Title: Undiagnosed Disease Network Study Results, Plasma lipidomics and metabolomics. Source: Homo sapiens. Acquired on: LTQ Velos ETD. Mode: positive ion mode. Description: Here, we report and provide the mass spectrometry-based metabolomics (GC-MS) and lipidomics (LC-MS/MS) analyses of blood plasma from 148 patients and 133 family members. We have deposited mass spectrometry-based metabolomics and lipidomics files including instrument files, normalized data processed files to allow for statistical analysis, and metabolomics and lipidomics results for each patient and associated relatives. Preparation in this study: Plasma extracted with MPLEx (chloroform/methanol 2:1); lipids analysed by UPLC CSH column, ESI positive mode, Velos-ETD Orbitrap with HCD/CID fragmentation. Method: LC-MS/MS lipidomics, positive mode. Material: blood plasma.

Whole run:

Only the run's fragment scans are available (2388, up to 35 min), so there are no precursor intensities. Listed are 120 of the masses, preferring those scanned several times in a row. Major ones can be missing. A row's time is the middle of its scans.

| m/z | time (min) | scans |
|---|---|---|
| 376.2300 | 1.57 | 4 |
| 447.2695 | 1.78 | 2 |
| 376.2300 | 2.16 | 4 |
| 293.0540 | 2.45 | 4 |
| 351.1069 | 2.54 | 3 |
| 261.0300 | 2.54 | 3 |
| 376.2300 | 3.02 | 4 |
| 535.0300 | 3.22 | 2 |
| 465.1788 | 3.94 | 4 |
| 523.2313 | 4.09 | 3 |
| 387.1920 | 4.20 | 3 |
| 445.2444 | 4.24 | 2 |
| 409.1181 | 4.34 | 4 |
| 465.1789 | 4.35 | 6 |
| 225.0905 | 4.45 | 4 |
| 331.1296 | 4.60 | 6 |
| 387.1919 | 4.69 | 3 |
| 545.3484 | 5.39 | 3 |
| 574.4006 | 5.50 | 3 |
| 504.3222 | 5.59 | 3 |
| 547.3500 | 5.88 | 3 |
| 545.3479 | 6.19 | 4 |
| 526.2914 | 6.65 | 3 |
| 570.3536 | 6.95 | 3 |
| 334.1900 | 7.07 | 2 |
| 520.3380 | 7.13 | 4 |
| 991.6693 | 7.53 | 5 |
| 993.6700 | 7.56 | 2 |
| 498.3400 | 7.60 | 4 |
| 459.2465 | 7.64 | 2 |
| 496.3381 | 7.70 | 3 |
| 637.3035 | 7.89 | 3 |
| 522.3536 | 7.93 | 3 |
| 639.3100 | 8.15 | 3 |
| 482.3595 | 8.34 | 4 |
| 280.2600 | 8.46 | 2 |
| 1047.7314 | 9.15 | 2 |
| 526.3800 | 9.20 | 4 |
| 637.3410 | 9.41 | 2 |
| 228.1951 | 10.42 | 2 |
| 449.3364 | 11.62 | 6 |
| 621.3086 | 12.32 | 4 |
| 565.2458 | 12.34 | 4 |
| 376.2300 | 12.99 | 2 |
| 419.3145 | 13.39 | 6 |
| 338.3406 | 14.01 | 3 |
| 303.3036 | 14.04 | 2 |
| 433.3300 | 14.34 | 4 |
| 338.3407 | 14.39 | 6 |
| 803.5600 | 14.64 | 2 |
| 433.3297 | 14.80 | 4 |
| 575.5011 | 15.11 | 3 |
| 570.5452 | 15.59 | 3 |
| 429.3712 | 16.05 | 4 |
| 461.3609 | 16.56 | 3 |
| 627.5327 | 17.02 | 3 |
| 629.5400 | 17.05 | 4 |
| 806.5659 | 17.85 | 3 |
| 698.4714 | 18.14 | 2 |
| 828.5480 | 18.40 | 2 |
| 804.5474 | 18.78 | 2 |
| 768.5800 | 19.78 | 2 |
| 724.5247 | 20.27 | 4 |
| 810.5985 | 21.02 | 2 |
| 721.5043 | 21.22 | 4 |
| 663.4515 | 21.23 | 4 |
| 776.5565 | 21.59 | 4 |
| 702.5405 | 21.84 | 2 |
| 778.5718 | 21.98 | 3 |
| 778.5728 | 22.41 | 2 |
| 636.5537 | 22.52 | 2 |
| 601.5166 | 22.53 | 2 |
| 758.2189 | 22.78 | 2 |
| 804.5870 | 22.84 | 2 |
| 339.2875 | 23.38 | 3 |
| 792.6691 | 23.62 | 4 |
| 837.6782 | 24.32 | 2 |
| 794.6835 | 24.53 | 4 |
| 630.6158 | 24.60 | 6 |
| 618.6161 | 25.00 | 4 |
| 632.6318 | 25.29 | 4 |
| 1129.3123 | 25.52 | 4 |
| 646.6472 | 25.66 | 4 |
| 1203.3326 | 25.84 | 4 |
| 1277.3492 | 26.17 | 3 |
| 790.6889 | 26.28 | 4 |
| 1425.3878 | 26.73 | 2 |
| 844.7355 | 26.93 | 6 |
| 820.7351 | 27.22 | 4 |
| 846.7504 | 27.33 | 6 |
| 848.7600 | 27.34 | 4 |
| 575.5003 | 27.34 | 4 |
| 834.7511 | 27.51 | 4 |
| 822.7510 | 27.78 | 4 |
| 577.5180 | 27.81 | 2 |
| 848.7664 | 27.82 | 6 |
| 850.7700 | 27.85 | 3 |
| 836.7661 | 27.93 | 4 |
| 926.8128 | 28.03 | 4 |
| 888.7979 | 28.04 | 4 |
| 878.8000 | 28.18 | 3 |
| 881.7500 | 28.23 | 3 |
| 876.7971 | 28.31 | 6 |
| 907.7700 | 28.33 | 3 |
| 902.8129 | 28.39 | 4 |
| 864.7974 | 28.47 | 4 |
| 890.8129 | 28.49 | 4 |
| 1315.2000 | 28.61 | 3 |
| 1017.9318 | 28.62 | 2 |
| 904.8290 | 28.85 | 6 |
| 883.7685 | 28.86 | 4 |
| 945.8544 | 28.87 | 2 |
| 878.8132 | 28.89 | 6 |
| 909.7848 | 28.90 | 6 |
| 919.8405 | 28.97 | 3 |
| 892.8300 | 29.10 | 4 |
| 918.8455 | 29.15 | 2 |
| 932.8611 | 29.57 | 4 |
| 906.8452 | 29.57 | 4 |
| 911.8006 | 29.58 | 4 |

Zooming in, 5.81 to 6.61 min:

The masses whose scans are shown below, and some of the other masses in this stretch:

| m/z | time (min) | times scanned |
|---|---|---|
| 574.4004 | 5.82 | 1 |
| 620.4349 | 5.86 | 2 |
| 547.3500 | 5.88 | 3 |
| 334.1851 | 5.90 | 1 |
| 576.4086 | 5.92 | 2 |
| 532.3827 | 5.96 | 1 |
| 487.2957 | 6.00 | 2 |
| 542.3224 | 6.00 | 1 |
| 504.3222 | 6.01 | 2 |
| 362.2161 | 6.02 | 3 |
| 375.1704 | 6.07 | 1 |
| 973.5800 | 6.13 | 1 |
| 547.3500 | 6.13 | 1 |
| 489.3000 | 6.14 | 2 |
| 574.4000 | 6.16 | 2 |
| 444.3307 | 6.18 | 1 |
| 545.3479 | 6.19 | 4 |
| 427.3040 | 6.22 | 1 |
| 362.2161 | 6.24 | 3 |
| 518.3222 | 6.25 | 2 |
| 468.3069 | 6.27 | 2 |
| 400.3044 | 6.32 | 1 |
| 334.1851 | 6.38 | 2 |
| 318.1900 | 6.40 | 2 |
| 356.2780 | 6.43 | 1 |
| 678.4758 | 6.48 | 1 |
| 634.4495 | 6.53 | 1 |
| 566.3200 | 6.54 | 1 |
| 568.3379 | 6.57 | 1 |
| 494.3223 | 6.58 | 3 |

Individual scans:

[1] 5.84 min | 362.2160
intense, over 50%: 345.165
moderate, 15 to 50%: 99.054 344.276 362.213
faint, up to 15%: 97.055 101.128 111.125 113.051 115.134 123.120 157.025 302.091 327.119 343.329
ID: Ion formula C17H32NO7+; adduct and structure open. This scan alone may not settle the call. Much of the strong signal is not assigned to this ion.

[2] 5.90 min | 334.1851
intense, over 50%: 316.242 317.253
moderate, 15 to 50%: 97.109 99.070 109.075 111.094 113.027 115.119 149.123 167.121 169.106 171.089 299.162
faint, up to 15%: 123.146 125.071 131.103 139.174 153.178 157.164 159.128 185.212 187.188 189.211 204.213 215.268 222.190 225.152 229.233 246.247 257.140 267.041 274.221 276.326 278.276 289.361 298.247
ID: Tentative composition C15H28NO7+. This scan alone may not settle the call. Much of the strong signal is not assigned to this ion.

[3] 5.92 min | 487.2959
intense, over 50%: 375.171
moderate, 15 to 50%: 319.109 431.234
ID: [M+H]+ of C29H43O4P; best candidate, uncertain: CC(C)(C)c1cc2c(c(C(C)(C)C)c1)OP(=O)(O)Oc1c(cc(C(C)(C)C)cc1C(C)(C)C)C2. Confidence 0.53. Likely class: Organic phosphoric acids and derivatives.
Structure candidates for C29H43O4P [M+H]+, most likely first:
CC(C)(C)c1cc2c(c(C(C)(C)C)c1)OP(=O)(O)Oc1c(cc(C(C)(C)C)cc1C(C)(C)C)C2 53%
CC(C)(C)c1ccc2c(C(C)(C)C)c1Cc1c(C(C)(C)C)ccc(c1C(C)(C)C)OP(=O)(O)O2 4%
COP1(=O)Oc2c(cc(C(C)(C)C)cc2C(C)(C)C)-c2cc(C(C)(C)C)cc(C(C)(C)C)c2O1 4%
CC(C)(C)c1cc2c(c(C(C)(C)C)c1)Cc1c(cc(C(C)(C)C)cc1C(C)(C)C)OP(=O)(O)O2 4%
none of these 35%
Peak assignments:
319.109 C17H20O4P+ (C12H24 lost)
375.171 C21H28O4P+ (C8H16 lost)
431.234 C25H36O4P+ (C4H8 lost)

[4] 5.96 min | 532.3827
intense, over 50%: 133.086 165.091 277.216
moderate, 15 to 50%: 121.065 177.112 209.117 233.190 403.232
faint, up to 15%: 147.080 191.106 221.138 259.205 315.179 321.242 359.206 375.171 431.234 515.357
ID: [M+NH4]+ of C28H50O8, probably CC(C)(C)CC(C)(C)c1ccc(OCCOCCOCCOCCOCCOCCOCCO)cc1. Confidence 0.73.
Structure candidates for C28H50O8 [M+NH4]+, most likely first:
CC(C)(C)CC(C)(C)c1ccc(OCCOCCOCCOCCOCCOCCOCCO)cc1 73%
none of these 27%
Peak assignments:
121.065 C8H9O+
147.080 C10H11O+
165.091 C10H13O2+
191.106 C12H15O2+
209.117 C12H17O3+
233.190 C16H25O+ (piece *CCOc1ccc(C(C)(C)CC(C)(C)C)cc1)
259.205 C18H27O+
277.216 C18H29O2+ (piece *CCOCCOc1ccc(C(C)(C)CC(C)(C)C)cc1)
315.179 C16H27O6+
359.206 C18H31O7+ (C10H23NO lost)
403.232 C20H35O8+ (piece *c1ccc(OCCOCCOCCOCCOCCOCCOCCO)cc1)
515.357 C28H51O8+ (NH3 lost)

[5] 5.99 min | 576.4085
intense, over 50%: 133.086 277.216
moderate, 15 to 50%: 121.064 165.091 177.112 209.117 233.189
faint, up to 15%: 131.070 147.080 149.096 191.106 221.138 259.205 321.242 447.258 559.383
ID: [M+NH4]+ of C30H54O9; best candidate, uncertain: Anapoe-X-114, CC(C)(C)CC(C)(C)c1ccc(OCCOCCOCCOCCOCCOCCOCCOCCO)cc1. Confidence 0.61.
Structure candidates for C30H54O9 [M+NH4]+, most likely first:
Anapoe-X-114, CC(C)(C)CC(C)(C)c1ccc(OCCOCCOCCOCCOCCOCCOCCOCCO)cc1 61%
none of these 39%
Peak assignments:
121.064 C8H9O+
131.070 C6H11O3+
133.086 C6H13O3+
147.080 C10H11O+
149.096 C10H13O+
165.091 C10H13O2+
177.112 C8H17O4+
191.106 C12H15O2+
209.117 C12H17O3+
221.138 C10H21O5+
233.189 C16H25O+
259.205 C18H27O+
277.216 C18H29O2+
447.258 C22H39O9+ (C8H19N lost)
559.383 C30H55O9+ (NH3 lost)

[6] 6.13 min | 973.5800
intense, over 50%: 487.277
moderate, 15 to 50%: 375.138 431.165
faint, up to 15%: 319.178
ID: Tentative composition C58H87O8P2+. This scan alone may not settle the call.

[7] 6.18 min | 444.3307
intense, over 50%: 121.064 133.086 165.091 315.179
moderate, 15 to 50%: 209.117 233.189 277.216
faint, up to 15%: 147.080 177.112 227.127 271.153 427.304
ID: [M+NH4]+ of C24H42O6, probably CC(C)(C)CC(C)(C)c1ccc(OCCOCCOCCOCCOCCO)cc1. Confidence 0.71. Likely class: Benzene and substituted derivatives.
Structure candidates for C24H42O6 [M+NH4]+, most likely first:
CC(C)(C)CC(C)(C)c1ccc(OCCOCCOCCOCCOCCO)cc1 71%
CCCCCC(C)(C)c1ccc(OCCOCCOCCOCCOCCO)cc1 4%
none of these 25%
Peak assignments:
121.064 C8H9O+
147.080 C10H11O+
165.091 C10H13O2+
209.117 C12H17O3+
227.127 C12H19O4+
233.189 C16H25O+ (piece *CCOc1ccc(C(C)(C)CC(C)(C)C)cc1)
271.153 C14H23O5+ (C10H23NO lost)
315.179 C16H27O6+ (piece *c1ccc(OCCOCCOCCOCCOCCO)cc1)
427.304 C24H43O6+ (NH3 lost)

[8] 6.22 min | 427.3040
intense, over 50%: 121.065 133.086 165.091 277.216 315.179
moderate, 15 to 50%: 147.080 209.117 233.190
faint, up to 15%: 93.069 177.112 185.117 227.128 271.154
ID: Comes out with scan 7, and the two masses fit one molecule, C24H42O6, as [M+NH4]+ there and [M+H]+ here. [M+H]+ of C24H42O6; best candidate, uncertain: CC(C)(C)CC(C)(C)c1ccc(OCCOCCOCCOCCOCCO)cc1. Confidence 0.69. Likely class: Benzene and substituted derivatives.
Structure candidates for C24H42O6 [M+H]+, most likely first:
CC(C)(C)CC(C)(C)c1ccc(OCCOCCOCCOCCOCCO)cc1 69%
CCCCCC(C)(C)c1ccc(OCCOCCOCCOCCOCCO)cc1 4%
none of these 27%
Peak assignments:
93.069 C7H9+
121.065 C8H9O+
147.080 C10H11O+
165.091 C10H13O2+
185.117 C10H17O3+
209.117 C12H17O3+
227.128 C12H19O4+
233.190 C16H25O+ (C8H18O5 lost)
271.154 C14H23O5+ (C10H20O lost)
277.216 C18H29O2+ (C6H14O4 lost)
315.179 C16H27O6+ (C8H16 lost)

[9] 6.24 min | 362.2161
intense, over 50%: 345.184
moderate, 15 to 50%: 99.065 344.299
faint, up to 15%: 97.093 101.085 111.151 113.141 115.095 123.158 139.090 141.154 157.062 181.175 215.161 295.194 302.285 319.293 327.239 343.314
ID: Ion formula C17H32NO7+; adduct and structure open. This scan alone may not settle the call.

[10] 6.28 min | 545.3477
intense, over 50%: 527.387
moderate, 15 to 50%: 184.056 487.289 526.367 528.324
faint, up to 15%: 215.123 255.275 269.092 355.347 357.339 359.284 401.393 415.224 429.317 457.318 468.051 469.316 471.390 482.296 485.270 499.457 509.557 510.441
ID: Tentative composition C31H50N2O4P+. This ion alone may not settle the call.

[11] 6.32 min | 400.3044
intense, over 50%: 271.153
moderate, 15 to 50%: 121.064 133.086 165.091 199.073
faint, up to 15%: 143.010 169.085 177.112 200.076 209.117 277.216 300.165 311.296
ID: [M+NH4]+ of C22H38O5, probably Triton X-45(n=4), CC(C)(C)CC(C)(C)c1ccc(OCCOCCOCCOCCO)cc1. Confidence 0.71.
Structure candidates for C22H38O5 [M+NH4]+, most likely first:
Triton X-45(n=4), CC(C)(C)CC(C)(C)c1ccc(OCCOCCOCCOCCO)cc1 71%
CCCCCC(C)(C)c1ccc(OCCOCCOCCOCCO)cc1 4%
none of these 25%
Peak assignments:
121.064 C8H9O+
165.091 C10H13O2+
169.085 C9H13O3+
209.117 C12H17O3+
271.153 C14H23O5+ (piece *c1ccc(OCCOCCOCCOCCO)cc1)

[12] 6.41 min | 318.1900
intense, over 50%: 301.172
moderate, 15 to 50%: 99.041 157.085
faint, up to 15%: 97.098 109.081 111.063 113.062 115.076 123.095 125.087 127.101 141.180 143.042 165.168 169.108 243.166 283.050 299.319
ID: Ion formula C15H28NO6+; adduct and structure open. This scan alone may not settle the call. Much of the strong signal is not assigned to this ion.

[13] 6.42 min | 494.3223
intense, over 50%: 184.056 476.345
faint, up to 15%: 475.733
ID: Tentative composition C24H49NO7P+. This scan alone may not settle the call.

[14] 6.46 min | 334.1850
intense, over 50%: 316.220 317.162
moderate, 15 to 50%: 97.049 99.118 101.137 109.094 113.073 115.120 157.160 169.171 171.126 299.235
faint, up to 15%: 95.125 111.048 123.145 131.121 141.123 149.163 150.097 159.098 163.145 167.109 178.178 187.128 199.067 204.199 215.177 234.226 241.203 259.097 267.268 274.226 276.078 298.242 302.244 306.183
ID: Ion formula C15H28NO7+; adduct and structure open. This scan alone may not settle the call.

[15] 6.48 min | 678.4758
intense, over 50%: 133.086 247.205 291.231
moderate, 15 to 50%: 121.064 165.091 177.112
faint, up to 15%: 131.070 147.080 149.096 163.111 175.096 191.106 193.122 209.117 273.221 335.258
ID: [M+NH4]+ of C35H64O11; a weak lead is CCCCCCCCCc1ccc(OCCOCCOCCOCCOCCOCCOCCOCCOCCOCCO)cc1 or something close to it. Confidence 0.53. Likely class: Phenol ethers.
Structure candidates for C35H64O11 [M+NH4]+, most likely first:
CCCCCCCCCc1ccc(OCCOCCOCCOCCOCCOCCOCCOCCOCCOCCO)cc1 34%
CC(C)CC(C)CC(C)c1ccc(OCCOCCOCCOCCOCCOCCOCCOCCOCCOCCO)cc1 6%
CCC(C)CCC(CC)c1ccc(OCCOCCOCCOCCOCCOCCOCCOCCOCCOCCO)cc1 6%
CCCCCCC(C)(C)c1ccc(OCCOCCOCCOCCOCCOCCOCCOCCOCCOCCO)cc1 4%
CC(C)CCCCCCc1ccc(OCCOCCOCCOCCOCCOCCOCCOCCOCCOCCO)cc1 3%
none of these 47%
Peak assignments:
121.064 C8H9O+
131.070 C6H11O3+
133.086 C6H13O3+
147.080 C10H11O+
149.096 C10H13O+
163.111 C11H15O+
165.091 C10H13O2+
175.096 C8H15O4+
177.112 C8H17O4+
191.106 C12H15O2+
193.122 C12H17O2+
209.117 C12H17O3+
247.205 C17H27O+
273.221 C19H29O+
291.231 C19H31O2+
335.258 C21H35O3+

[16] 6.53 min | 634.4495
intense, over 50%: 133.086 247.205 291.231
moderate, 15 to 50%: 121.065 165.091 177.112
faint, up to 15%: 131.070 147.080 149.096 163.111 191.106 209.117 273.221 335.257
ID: [M+NH4]+ of C33H60O10; best candidate, uncertain: Nonoxynol-9, CCCCCCCCCc1ccc(OCCOCCOCCOCCOCCOCCOCCOCCOCCO)cc1. Confidence 0.52. Likely class: Phenol ethers.
Structure candidates for C33H60O10 [M+NH4]+, most likely first:
Nonoxynol-9, CCCCCCCCCc1ccc(OCCOCCOCCOCCOCCOCCOCCOCCOCCO)cc1 52%
CCC(C)CCC(CC)c1ccc(OCCOCCOCCOCCOCCOCCOCCOCCOCCO)cc1 7%
CCC(C)CC(C)(CC)c1ccc(OCCOCCOCCOCCOCCOCCOCCOCCOCCO)cc1 6%
CCCCCCC(C)(C)c1ccc(OCCOCCOCCOCCOCCOCCOCCOCCOCCO)cc1 5%
none of these 30%
Peak assignments:
121.065 C8H9O+
131.070 C6H11O3+
133.086 C6H13O3+
147.080 C10H11O+
149.096 C10H13O+
163.111 C11H15O+
165.091 C10H13O2+
177.112 C8H17O4+
191.106 C12H15O2+
209.117 C12H17O3+
247.205 C17H27O+
273.221 C19H29O+
291.231 C19H31O2+
335.257 C21H35O3+

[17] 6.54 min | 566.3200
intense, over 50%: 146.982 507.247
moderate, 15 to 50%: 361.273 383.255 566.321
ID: Probably LPC 20:4, C28H50NO7P, as [M+Na]+. Confidence 0.89.
Peak assignments:
146.982 C2H5NaO4P+
361.273 C23H37O3+
507.247 C25H41NaO7P+ (C3H9N lost)
566.321 precursor

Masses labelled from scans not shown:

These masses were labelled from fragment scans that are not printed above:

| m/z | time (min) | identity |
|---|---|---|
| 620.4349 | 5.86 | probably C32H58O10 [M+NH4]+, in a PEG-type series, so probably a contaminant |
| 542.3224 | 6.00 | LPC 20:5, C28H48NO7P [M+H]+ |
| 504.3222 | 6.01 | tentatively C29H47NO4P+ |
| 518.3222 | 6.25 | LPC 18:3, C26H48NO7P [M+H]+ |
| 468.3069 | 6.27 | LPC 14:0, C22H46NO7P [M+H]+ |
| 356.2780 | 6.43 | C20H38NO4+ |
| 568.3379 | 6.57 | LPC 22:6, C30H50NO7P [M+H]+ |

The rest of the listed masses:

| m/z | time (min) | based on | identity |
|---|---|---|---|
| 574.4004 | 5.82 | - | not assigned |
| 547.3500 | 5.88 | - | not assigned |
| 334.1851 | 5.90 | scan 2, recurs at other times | tentatively C15H28NO7+ (the spectrum may be mixed) (perhaps background, or a peak's tail) |
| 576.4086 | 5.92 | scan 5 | tentatively Anapoe-X-114, C30H54O9 [M+NH4]+, usually a lab contaminant |
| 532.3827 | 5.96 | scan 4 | likely CC(C)(C)CC(C)(C)c1ccc(OCCOCCOCCOCCOCCOCCOCCO)cc1, C28H50O8 [M+NH4]+, usually a lab contaminant |
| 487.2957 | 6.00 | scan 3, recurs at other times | tentatively CC(C)(C)c1cc2c(c(C(C)(C)C)c1)OP(=O)(O)Oc1c(cc(C(C)(C)C)cc1C(C)(C)C)C2, C29H43O4P [M+H]+, usually a lab contaminant (perhaps background, or a peak's tail) |
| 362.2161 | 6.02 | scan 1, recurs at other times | probably C17H32NO7+ (the spectrum may be mixed) (perhaps background, or a peak's tail) |
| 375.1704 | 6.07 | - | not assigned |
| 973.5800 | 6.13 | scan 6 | tentatively C58H87O8P2+ |
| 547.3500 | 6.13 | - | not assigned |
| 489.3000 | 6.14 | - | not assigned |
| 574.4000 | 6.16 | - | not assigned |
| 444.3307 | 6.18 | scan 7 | likely CC(C)(C)CC(C)(C)c1ccc(OCCOCCOCCOCCOCCO)cc1, C24H42O6 [M+NH4]+, usually a lab contaminant |
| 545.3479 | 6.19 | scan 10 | tentatively C31H50N2O4P+ |
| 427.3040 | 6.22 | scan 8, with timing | probably [M+H]+ of the molecule that gives 444.3307 (likely CC(C)(C)CC(C)(C)c1ccc(OCCOCCOCCOCCOCCO)cc1), usually a lab contaminant |
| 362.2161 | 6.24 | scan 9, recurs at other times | probably C17H32NO7+ (perhaps background, or a peak's tail) |
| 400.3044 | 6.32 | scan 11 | likely Triton X-45(n=4), C22H38O5 [M+NH4]+, usually a lab contaminant |
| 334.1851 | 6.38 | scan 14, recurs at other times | probably C15H28NO7+ (perhaps background, or a peak's tail) |
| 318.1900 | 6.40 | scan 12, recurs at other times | probably C15H28NO6+ (the spectrum may be mixed) (perhaps background, or a peak's tail) |
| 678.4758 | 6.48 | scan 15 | tentatively CCCCCCCCCc1ccc(OCCOCCOCCOCCOCCOCCOCCOCCOCCOCCO)cc1 or an isomer, C35H64O11 [M+NH4]+, usually a lab contaminant |
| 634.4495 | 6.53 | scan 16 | tentatively Nonoxynol-9, C33H60O10 [M+NH4]+, usually a lab contaminant |
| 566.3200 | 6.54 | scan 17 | likely LPC 20:4, C28H50NO7P [M+Na]+ |
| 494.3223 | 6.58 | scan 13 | tentatively C24H49NO7P+ |

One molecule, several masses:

- At 6.18 min, 2 masses probably come from one molecule, likely CC(C)(C)CC(C)(C)c1ccc(OCCOCCOCCOCCOCCO)cc1 (C24H42O6), usually a lab contaminant: 444.3307 [M+NH4]+ and 427.3040 [M+H]+.